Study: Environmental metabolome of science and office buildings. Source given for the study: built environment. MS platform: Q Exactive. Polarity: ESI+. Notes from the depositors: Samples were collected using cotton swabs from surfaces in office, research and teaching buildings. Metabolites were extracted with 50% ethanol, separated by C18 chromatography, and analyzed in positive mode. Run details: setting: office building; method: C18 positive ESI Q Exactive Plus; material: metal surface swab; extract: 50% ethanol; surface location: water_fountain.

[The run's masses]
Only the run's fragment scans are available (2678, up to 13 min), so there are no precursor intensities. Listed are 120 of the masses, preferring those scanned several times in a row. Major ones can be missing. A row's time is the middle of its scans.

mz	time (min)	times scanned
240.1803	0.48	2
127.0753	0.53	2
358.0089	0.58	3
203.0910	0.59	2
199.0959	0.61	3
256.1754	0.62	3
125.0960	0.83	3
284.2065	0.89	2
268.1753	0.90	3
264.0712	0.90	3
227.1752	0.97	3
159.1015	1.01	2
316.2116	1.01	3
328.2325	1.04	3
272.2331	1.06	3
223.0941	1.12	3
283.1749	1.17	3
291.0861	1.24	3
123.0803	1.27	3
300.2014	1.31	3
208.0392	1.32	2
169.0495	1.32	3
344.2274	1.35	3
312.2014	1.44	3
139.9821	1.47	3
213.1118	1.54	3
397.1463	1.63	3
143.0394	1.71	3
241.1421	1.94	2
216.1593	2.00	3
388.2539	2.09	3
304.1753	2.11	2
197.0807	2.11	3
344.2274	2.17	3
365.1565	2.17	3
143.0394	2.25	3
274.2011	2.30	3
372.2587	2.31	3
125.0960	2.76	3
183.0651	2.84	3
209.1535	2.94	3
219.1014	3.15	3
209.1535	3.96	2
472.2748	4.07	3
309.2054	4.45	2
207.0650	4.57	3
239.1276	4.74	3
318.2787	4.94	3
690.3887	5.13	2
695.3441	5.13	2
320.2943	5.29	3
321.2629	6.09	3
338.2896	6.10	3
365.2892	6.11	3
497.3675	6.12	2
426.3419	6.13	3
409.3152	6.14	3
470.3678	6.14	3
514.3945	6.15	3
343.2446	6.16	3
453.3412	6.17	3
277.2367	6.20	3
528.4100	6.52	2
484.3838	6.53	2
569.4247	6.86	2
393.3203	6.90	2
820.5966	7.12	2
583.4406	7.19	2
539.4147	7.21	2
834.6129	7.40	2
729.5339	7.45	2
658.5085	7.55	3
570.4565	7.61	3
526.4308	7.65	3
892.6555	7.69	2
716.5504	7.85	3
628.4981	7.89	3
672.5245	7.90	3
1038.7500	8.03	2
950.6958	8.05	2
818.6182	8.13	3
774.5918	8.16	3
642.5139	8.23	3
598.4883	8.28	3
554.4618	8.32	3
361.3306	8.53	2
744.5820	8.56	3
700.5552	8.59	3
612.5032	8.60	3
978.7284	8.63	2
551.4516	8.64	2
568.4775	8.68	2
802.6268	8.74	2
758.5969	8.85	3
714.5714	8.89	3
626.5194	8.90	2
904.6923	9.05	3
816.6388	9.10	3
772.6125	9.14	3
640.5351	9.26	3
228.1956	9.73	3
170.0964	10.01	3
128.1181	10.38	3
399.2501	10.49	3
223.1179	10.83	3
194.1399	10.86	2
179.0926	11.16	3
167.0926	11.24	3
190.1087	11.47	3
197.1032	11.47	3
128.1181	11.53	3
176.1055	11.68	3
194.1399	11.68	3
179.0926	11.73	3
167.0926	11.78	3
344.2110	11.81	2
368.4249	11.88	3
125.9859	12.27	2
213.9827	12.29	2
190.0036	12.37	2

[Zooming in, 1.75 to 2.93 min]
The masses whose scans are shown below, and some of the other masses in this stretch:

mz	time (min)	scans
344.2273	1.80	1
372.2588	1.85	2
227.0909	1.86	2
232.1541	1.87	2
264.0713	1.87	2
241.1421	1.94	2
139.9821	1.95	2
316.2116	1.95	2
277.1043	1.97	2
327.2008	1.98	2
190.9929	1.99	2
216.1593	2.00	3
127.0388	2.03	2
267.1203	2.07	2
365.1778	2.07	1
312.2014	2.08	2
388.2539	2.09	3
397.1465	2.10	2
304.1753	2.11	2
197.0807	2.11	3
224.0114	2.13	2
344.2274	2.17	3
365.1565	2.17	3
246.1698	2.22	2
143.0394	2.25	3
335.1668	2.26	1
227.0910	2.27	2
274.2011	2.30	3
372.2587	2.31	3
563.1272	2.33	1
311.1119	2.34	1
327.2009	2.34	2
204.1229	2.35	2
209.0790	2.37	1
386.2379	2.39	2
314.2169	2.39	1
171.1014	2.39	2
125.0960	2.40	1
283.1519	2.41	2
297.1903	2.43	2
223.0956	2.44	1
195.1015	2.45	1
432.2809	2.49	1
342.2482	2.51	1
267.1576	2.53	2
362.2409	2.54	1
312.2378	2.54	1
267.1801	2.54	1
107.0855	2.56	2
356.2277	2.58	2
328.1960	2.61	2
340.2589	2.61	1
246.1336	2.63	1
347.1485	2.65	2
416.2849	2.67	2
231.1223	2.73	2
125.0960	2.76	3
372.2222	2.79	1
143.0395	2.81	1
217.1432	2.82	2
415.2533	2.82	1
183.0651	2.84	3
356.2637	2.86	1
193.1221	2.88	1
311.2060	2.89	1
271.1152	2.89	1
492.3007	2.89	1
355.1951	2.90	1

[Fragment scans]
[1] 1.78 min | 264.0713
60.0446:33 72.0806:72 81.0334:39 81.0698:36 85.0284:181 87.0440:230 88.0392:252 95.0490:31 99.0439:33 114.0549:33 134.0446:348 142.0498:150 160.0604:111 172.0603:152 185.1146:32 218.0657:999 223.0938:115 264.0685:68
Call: Tentatively 2-[bis(carboxymethyl)amino]pentanedioic acid, O=C(O)CCC(C(=O)O)N(CC(=O)O)CC(=O)O (C9H13NO8, [M+H]+).
Ranked candidates for C9H13NO8 [M+H]+:
  0.51 2-[bis(carboxymethyl)amino]pentanedioic acid, O=C(O)CCC(C(=O)O)N(CC(=O)O)CC(=O)O
  0.05 2-[bis(formyloxymethyl)amino]pentanedioic acid, O=COCN(COC=O)C(CCC(=O)O)C(=O)O
  0.44 something else
Assigned peaks:
  72.0806 C4H10N+ (loss of C5H4O8)
  85.0284 C4H5O2+ (loss of C5H9NO6)
  87.0440 C4H7O2+ (loss of C5H7NO6)
  88.0392 C3H6NO2+ (loss of C6H8O6)
  134.0446 C4H8NO4+ (loss of C5H6O4)
  142.0498 C6H8NO3+ (loss of C3H6O5)
  160.0604 C6H10NO4+ (loss of C3H4O4)
  172.0603 C7H10NO4+ (loss of C2H4O4)
  218.0657 C8H12NO6+ (loss of CH2O2)
  264.0685 C9H14NO8+ (precursor)

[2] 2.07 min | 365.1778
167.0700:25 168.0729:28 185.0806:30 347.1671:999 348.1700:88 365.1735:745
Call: Neutral losses: H2O to 347.1671. Formula candidates: C14H30NaO9+, score 0.37; C20H29O4S+, score 0.23.

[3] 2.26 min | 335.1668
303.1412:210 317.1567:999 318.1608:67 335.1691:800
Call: Neutral losses: H2O to 317.1567, CH4O to 303.1412. Formula candidates: C19H27O3S+, score 0.21; C13H28NaO8+, score 0.11.

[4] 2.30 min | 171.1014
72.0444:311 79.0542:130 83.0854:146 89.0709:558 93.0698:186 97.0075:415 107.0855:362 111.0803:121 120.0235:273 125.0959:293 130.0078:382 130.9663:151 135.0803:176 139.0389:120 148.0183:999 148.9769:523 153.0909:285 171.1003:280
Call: C9H15O3+; most likely C9H14O3 as [M+H]+. No structure assigned.

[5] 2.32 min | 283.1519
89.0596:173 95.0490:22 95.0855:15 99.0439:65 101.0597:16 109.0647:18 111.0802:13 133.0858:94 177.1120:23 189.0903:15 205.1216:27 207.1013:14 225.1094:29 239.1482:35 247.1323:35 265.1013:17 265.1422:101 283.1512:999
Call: Best ion formula, uncertain: C13H24NaO5+. This scan alone may not settle the call.
Assigned peaks:
  89.0596 C4H9O2+ (loss of C9H15NaO3)
  95.0490 C6H7O+
  95.0855 C7H11+ (loss of C6H13NaO5)
  99.0439 C5H7O2+ (loss of C8H17NaO3)
  101.0597 C5H9O2+ (loss of C8H15NaO3)
  109.0647 C7H9O+
  111.0802 C7H11O+ (loss of C6H13NaO4)
  177.1120 C8H17O4+ (loss of C5H7NaO)
  205.1216 C13H17O2+
  225.1094 C10H18NaO4+ (loss of C3H6O)
  283.1512 C13H24NaO5+ (precursor)

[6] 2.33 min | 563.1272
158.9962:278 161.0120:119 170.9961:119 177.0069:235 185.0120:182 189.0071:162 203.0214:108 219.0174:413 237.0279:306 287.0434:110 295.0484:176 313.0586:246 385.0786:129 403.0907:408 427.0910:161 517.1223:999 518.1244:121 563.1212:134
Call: Neutral losses: CH2O2 to 517.1223.

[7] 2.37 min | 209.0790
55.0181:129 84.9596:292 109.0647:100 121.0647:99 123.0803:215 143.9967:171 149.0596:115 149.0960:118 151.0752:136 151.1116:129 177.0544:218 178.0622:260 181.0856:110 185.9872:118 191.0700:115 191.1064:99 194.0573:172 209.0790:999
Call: By mass alone: 151.0752 C9H11O2+, 149.0960 C10H13O+, 123.0803 C8H11O+, 121.0647 C8H9O+, 109.0647 C7H9O+, 55.0181 C3H3O+.

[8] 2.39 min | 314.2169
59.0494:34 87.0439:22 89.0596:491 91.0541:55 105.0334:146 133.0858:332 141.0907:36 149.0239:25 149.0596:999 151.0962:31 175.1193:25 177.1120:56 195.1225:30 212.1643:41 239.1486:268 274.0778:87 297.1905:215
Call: Tentatively hexaethylene glycol monomethyl ether, COCCOCCOCCOCCOCCOCCO (C13H28O7, [M+NH4]+).
Ranked candidates for C13H28O7 [M+NH4]+:
  0.69 hexaethylene glycol monomethyl ether, COCCOCCOCCOCCOCCOCCO
  0.31 something else
Assigned peaks:
  89.0596 C4H9O2+
  91.0541 C7H7+
  105.0334 C7H5O+
  149.0596 C9H9O2+
  212.1643 C12H22NO2+
  239.1486 C10H23O6+ (loss of C3H9NO)
  297.1905 C13H29O7+ (loss of NH3)

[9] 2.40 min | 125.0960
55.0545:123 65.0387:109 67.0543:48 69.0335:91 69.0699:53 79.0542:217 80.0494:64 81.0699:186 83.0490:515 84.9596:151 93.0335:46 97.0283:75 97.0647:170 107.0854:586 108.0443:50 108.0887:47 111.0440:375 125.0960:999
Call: C8H13O+; most likely C8H12O as [M+H]+. No structure assigned.
Assigned peaks:
  55.0545 C4H7+ (loss of C4H6O)
  65.0387 C5H5+ (loss of C3H8O)
  67.0543 C5H7+ (loss of C3H6O)
  69.0335 C4H5O+ (loss of C4H8)
  69.0699 C5H9+ (loss of C3H4O)
  79.0542 C6H7+ (loss of C2H6O)
  81.0699 C6H9+ (loss of C2H4O)
  83.0490 C5H7O+ (loss of C3H6)
  97.0647 C6H9O+ (loss of C2H4)
  107.0854 C8H11+ (loss of H2O)
  125.0960 C8H13O+ (precursor)

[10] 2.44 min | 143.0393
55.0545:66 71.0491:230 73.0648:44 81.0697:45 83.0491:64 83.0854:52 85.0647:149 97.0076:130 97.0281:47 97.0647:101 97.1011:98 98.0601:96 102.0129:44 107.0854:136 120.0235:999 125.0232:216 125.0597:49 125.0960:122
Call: By mass alone: 98.0601 C5H8NO+, 97.0647 C6H9O+, 83.0491 C5H7O+, 71.0491 C4H7O+, 55.0545 C4H7+.

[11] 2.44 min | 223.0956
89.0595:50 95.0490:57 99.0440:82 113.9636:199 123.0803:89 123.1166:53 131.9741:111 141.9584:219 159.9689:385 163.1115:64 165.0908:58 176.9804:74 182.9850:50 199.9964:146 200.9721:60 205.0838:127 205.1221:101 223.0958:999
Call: By mass alone: 165.0908 C10H13O2+, 163.1115 C11H15O+, 123.1166 C9H15+, 123.0803 C8H11O+, 99.0440 C5H7O2+, 95.0490 C6H7O+, 89.0595 C4H9O2+.

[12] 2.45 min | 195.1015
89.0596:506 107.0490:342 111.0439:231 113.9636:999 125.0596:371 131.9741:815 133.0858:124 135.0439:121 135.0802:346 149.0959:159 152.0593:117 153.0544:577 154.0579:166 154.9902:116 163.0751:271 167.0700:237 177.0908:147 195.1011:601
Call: C11H15O3+; most likely C11H14O3 as [M+H]+. No structure assigned.
Assigned peaks:
  107.0490 C7H7O+ (loss of C4H8O2)
  111.0439 C6H7O2+ (loss of C5H8O)
  125.0596 C7H9O2+ (loss of C4H6O)
  135.0439 C8H7O2+ (loss of C3H8O)
  135.0802 C9H11O+ (loss of C2H4O2)
  149.0959 C10H13O+ (loss of CH2O2)
  153.0544 C8H9O3+ (loss of C3H6)
  163.0751 C10H11O2+ (loss of CH4O)
  167.0700 C9H11O3+ (loss of C2H4)
  177.0908 C11H13O2+ (loss of H2O)
  195.1011 C11H15O3+ (precursor)

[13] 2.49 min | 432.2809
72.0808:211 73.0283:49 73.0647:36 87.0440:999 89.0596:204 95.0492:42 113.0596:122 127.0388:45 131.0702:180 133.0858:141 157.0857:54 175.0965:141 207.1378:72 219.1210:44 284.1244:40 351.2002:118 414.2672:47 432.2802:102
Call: Best ion formula, uncertain: C18H42NO10+.
Assigned peaks:
  73.0283 C3H5O2+
  87.0440 C4H7O2+
  89.0596 C4H9O2+
  95.0492 C6H7O+
  113.0596 C6H9O2+
  127.0388 C6H7O3+
  131.0702 C6H11O3+
  157.0857 C8H13O3+
  175.0965 C8H15O4+
  207.1378 C13H19O2+
  351.2002 C16H31O8+
  432.2802 C18H42NO10+ (precursor)

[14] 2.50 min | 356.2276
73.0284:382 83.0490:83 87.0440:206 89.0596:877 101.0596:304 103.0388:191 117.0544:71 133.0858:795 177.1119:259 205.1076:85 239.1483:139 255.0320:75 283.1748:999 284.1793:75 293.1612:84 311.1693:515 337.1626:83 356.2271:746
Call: Best ion formula, uncertain: C15H34NO8+.
Ranked candidates for C15H30O8 [M+NH4]+:
  0.06 CCOC(=O)CCOCCOCCOCCOCCOCCO
  0.05 O=CCCOCCOCCOCCOCCOCCOCCO (in silico)
  0.04 OCCOCCOCCOCCOCCOCCOCC1CO1
  0.85 something else
Assigned peaks:
  73.0284 C3H5O2+
  83.0490 C5H7O+
  87.0440 C4H7O2+
  89.0596 C4H9O2+
  101.0596 C5H9O2+
  103.0388 C4H7O3+
  117.0544 C5H9O3+
  177.1119 C8H17O4+ (loss of C7H17NO4)
  239.1483 C10H23O6+ (loss of C5H11NO2)
  283.1748 C12H27O7+ (loss of C3H7NO)
  311.1693 C13H27O8+ (loss of C2H7N)
  356.2271 C15H34NO8+ (precursor)

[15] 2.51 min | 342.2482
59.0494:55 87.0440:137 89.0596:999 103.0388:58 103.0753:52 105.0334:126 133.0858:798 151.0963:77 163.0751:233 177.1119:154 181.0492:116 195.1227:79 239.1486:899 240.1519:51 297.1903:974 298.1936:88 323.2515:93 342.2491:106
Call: C15H36NO7+; most likely C15H32O7 as [M+NH4]+. No structure assigned.
Assigned peaks:
  59.0494 C3H7O+
  87.0440 C4H7O2+
  89.0596 C4H9O2+
  103.0388 C4H7O3+
  103.0753 C5H11O2+
  105.0334 C7H5O+
  151.0963 C6H15O4+ (loss of C9H21NO3)
  163.0751 C10H11O2+
  177.1119 C8H17O4+
  195.1227 C8H19O5+ (loss of C7H17NO2)
  239.1486 C10H23O6+ (loss of C5H13NO)
  297.1903 C13H29O7+ (loss of C2H7N)
  342.2491 C15H36NO7+ (precursor)

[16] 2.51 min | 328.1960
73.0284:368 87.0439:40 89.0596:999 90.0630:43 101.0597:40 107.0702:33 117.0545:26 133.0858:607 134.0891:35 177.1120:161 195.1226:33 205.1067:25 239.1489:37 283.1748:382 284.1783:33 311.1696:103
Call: [M+NH4]+ of C13H26O8, probably O=COCCOCCOCCOCCOCCOCCO.
Ranked candidates for C13H26O8 [M+NH4]+:
  0.75 O=COCCOCCOCCOCCOCCOCCO
  0.25 something else
Assigned peaks:
  73.0284 C3H5O2+
  87.0439 C4H7O2+
  89.0596 C4H9O2+ (piece *CCOCCO)
  101.0597 C5H9O2+
  177.1120 C8H17O4+ (piece *CCOCCOCCOCCO)
  283.1748 C12H27O7+ (loss of CH3NO)
  311.1696 C13H27O8+ (loss of NH3)

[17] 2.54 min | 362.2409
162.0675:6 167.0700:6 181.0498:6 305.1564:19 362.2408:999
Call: The ion is C18H33N3NaO3+. This ion alone may not settle the call.

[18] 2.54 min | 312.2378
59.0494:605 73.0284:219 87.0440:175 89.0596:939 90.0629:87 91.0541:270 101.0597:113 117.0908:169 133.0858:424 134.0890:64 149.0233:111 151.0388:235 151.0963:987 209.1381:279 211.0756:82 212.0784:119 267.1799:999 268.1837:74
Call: Best ion formula, uncertain: C14H34NO6+.
Assigned peaks:
  59.0494 C3H7O+
  73.0284 C3H5O2+
  87.0440 C4H7O2+
  89.0596 C4H9O2+
  91.0541 C7H7+
  101.0597 C5H9O2+
  117.0908 C6H13O2+
  151.0963 C6H15O4+ (loss of C8H19NO2)
  209.1381 C9H21O5+ (loss of C5H13NO)
  267.1799 C12H27O6+ (loss of C2H7N)

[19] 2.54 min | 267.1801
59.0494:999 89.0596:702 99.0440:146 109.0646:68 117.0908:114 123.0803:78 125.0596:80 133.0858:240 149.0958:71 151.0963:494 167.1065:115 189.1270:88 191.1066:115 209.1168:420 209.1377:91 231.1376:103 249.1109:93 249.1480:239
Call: Best ion formula, uncertain: C12H27O6+.
Assigned peaks:
  59.0494 C3H7O+
  89.0596 C4H9O2+ (loss of C8H18O4)
  99.0440 C5H7O2+
  109.0646 C7H9O+
  117.0908 C6H13O2+ (loss of C6H14O4)
  123.0803 C8H11O+
  125.0596 C7H9O2+
  149.0958 C10H13O+
  151.0963 C6H15O4+ (loss of C6H12O2)
  167.1065 C10H15O2+
  209.1377 C9H21O5+ (loss of C3H6O)

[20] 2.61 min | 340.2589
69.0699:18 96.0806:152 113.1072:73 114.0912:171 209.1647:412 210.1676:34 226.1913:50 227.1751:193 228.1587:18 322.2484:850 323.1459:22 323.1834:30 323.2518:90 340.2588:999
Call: [M+H]+ of C18H33N3O3, probably O=C1CCCCCNC(=O)CCCCCNC(=O)CCCCCN1.
Ranked candidates for C18H33N3O3 [M+H]+:
  0.74 O=C1CCCCCNC(=O)CCCCCNC(=O)CCCCCN1
  0.26 something else
Assigned peaks:
  96.0806 C6H10N+
  113.1072 C6H13N2+
  114.0912 C6H12NO+
  209.1647 C12H21N2O+ (loss of C6H13NO2)
  226.1913 C12H24N3O+ (loss of C6H10O2)
  227.1751 C12H23N2O2+ (loss of C6H11NO)
  322.2484 C18H32N3O2+ (loss of H2O)
  340.2588 C18H34N3O3+ (precursor)

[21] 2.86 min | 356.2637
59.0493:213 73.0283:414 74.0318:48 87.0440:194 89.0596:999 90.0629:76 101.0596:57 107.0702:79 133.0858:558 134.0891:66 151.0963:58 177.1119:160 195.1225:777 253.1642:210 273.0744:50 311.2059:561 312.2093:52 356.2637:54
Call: C16H38NO7+; most likely C16H34O7 as [M+NH4]+. No structure assigned.
Assigned peaks:
  59.0493 C3H7O+
  73.0283 C3H5O2+
  87.0440 C4H7O2+
  89.0596 C4H9O2+
  101.0596 C5H9O2+
  107.0702 C4H11O3+
  151.0963 C6H15O4+
  177.1119 C8H17O4+
  195.1225 C8H19O5+ (loss of C8H19NO2)
  253.1642 C11H25O6+ (loss of C5H13NO)
  311.2059 C14H31O7+ (loss of C2H7N)
  356.2637 C16H38NO7+ (precursor)

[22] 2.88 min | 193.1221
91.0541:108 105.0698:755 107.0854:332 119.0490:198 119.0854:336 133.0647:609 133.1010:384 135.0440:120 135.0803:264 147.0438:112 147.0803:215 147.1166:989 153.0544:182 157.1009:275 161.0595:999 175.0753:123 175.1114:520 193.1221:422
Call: The ion is C12H17O2+.
Ranked candidates for C12H16O2 [M+H]+:
  0.11 Senkyunolide A, CCCCC1OC(=O)C2=C1CCC=C2
  0.89 something else
Assigned peaks:
  91.0541 C7H7+ (loss of C5H10O2)
  105.0698 C8H9+ (loss of C4H8O2)
  107.0854 C8H11+ (loss of C4H6O2)
  119.0490 C8H7O+ (loss of C4H10O)
  119.0854 C9H11+ (loss of C3H6O2)
  133.0647 C9H9O+ (loss of C3H8O)
  135.0440 C8H7O2+ (loss of C4H10)
  135.0803 C9H11O+ (loss of C3H6O)
  147.0803 C10H11O+ (loss of C2H6O)
  147.1166 C11H15+ (loss of CH2O2)
  157.1009 C12H13+ (loss of 2 H2O)
  175.1114 C12H15O+ (loss of H2O)
  193.1221 C12H17O2+ (precursor)

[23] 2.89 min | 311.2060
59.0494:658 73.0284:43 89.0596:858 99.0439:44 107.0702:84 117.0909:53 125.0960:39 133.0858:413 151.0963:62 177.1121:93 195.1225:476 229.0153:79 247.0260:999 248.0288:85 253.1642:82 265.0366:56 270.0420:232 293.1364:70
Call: Best ion formula, uncertain: C14H31O7+.
Assigned peaks:
  59.0494 C3H7O+
  73.0284 C3H5O2+
  89.0596 C4H9O2+
  99.0439 C5H7O2+
  107.0702 C4H11O3+
  117.0909 C6H13O2+ (loss of C8H18O5)
  151.0963 C6H15O4+ (loss of C8H16O3)
  177.1121 C8H17O4+ (loss of C6H14O3)
  195.1225 C8H19O5+ (loss of C6H12O2)
  253.1642 C11H25O6+ (loss of C3H6O)

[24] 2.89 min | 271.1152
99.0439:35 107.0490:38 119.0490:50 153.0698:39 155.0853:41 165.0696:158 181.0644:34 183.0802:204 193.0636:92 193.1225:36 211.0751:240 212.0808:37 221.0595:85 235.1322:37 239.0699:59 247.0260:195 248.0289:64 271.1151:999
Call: The ion is C11H20NaO6+. This ion alone may not settle the call.

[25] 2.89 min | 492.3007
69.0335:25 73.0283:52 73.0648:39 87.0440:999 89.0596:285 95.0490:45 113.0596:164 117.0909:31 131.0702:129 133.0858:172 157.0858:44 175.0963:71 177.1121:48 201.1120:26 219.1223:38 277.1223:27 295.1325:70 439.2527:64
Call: Tentatively OCCOCCOCCOCCOCCOOCCOCCOCCOCCOCCO or a related isomer (C20H42O12, [M+NH4]+).
Ranked candidates for C20H42O12 [M+NH4]+:
  0.20 OCCOCCOCCOCCOCCOOCCOCCOCCOCCOCCO
  0.80 something else
Assigned peaks:
  73.0283 C3H5O2+
  87.0440 C4H7O2+
  89.0596 C4H9O2+
  95.0490 C6H7O+
  113.0596 C6H9O2+
  131.0702 C6H11O3+
  157.0858 C8H13O3+
  175.0963 C8H15O4+
  177.1121 C8H17O4+
  439.2527 C20H39O10+ (loss of 2 H2O + NH3)

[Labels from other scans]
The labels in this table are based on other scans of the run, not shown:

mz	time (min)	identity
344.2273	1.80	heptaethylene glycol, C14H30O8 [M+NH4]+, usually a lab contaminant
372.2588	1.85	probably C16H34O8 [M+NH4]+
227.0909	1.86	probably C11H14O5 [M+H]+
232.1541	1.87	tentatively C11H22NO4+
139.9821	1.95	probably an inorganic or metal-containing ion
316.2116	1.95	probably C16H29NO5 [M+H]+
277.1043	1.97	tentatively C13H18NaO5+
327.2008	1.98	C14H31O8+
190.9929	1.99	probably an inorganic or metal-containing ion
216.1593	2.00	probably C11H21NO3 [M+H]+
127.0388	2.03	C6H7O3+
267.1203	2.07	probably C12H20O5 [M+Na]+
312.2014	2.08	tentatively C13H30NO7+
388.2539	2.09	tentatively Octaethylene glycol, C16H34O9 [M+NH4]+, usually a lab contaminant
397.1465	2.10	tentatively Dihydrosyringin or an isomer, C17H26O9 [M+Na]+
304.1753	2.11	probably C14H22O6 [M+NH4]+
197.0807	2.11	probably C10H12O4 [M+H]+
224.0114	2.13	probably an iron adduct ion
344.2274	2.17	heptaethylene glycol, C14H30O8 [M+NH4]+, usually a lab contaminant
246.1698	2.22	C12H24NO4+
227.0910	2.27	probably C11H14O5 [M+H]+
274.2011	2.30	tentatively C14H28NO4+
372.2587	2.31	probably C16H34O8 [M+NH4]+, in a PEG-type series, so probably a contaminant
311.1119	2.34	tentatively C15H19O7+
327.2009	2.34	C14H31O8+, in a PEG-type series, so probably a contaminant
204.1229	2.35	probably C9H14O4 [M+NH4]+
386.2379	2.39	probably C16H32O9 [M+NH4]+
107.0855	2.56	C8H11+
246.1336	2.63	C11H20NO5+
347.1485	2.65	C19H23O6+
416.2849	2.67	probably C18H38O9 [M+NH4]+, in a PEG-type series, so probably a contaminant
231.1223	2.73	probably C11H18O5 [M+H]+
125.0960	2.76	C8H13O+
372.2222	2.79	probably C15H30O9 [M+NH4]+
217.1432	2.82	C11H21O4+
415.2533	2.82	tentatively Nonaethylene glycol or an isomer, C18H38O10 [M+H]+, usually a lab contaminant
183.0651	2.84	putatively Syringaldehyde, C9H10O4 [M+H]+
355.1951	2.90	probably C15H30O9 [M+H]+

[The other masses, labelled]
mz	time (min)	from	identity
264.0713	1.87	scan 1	tentatively 2-[bis(carboxymethyl)amino]pentanedioic acid, C9H13NO8 [M+H]+
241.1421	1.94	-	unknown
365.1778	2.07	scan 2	unknown
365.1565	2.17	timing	probably [M+K]+ of the molecule that gives 344.2274 (heptaethylene glycol), usually a lab contaminant
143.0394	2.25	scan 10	unknown
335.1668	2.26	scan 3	unknown
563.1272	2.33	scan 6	unknown
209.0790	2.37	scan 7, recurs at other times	unknown (perhaps background, or a peak's tail)
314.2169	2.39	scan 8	tentatively hexaethylene glycol monomethyl ether, C13H28O7 [M+NH4]+, usually a lab contaminant
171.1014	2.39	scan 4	probably C9H14O3 [M+H]+
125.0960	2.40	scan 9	probably C8H12O [M+H]+
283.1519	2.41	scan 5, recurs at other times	tentatively C13H24NaO5+ (perhaps background, or a peak's tail)
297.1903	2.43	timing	probably [M+H]+ of the molecule that gives 314.2169 (tentatively hexaethylene glycol monomethyl ether), usually a lab contaminant
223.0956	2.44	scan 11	unknown
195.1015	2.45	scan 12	probably C11H14O3 [M+H]+
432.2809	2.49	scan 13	tentatively C18H42NO10+, in a PEG-type series, so probably a contaminant
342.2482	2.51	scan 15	probably C15H32O7 [M+NH4]+, in a PEG-type series, so probably a contaminant
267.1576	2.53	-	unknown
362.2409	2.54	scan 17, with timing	probably [M+Na]+ of the molecule that gives 340.2589 (likely O=C1CCCCCNC(=O)CCCCCNC(=O)CCCCCN1), usually a lab contaminant
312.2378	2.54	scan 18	tentatively C14H34NO6+
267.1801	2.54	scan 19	tentatively C12H27O6+
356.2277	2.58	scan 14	tentatively C15H34NO8+, in a PEG-type series, so probably a contaminant
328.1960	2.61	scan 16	likely O=COCCOCCOCCOCCOCCOCCO, C13H26O8 [M+NH4]+, usually a lab contaminant
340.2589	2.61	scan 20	likely O=C1CCCCCNC(=O)CCCCCNC(=O)CCCCCN1, C18H33N3O3 [M+H]+, usually a lab contaminant
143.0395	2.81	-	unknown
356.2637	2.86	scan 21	probably C16H34O7 [M+NH4]+
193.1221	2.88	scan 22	C12H17O2+
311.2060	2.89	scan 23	tentatively C14H31O7+
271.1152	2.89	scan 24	probably C11H20NaO6+
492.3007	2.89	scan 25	tentatively OCCOCCOCCOCCOCCOOCCOCCOCCOCCOCCO or an isomer, C20H42O12 [M+NH4]+, usually a lab contaminant

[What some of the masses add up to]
- At 2.17 min, 2 masses probably come from one molecule, heptaethylene glycol (C14H30O8), usually a lab contaminant: 344.2274 [M+NH4]+ and 365.1565 [M+K]+.
- At 2.39 min, 2 masses probably come from one molecule, tentatively hexaethylene glycol monomethyl ether (C13H28O7), usually a lab contaminant: 314.2169 [M+NH4]+ and 297.1903 [M+H]+.
- At 2.61 min, 2 masses probably come from one molecule, likely O=C1CCCCCNC(=O)CCCCCNC(=O)CCCCCN1 (C18H33N3O3), usually a lab contaminant: 340.2589 [M+H]+ and 362.2409 [M+Na]+.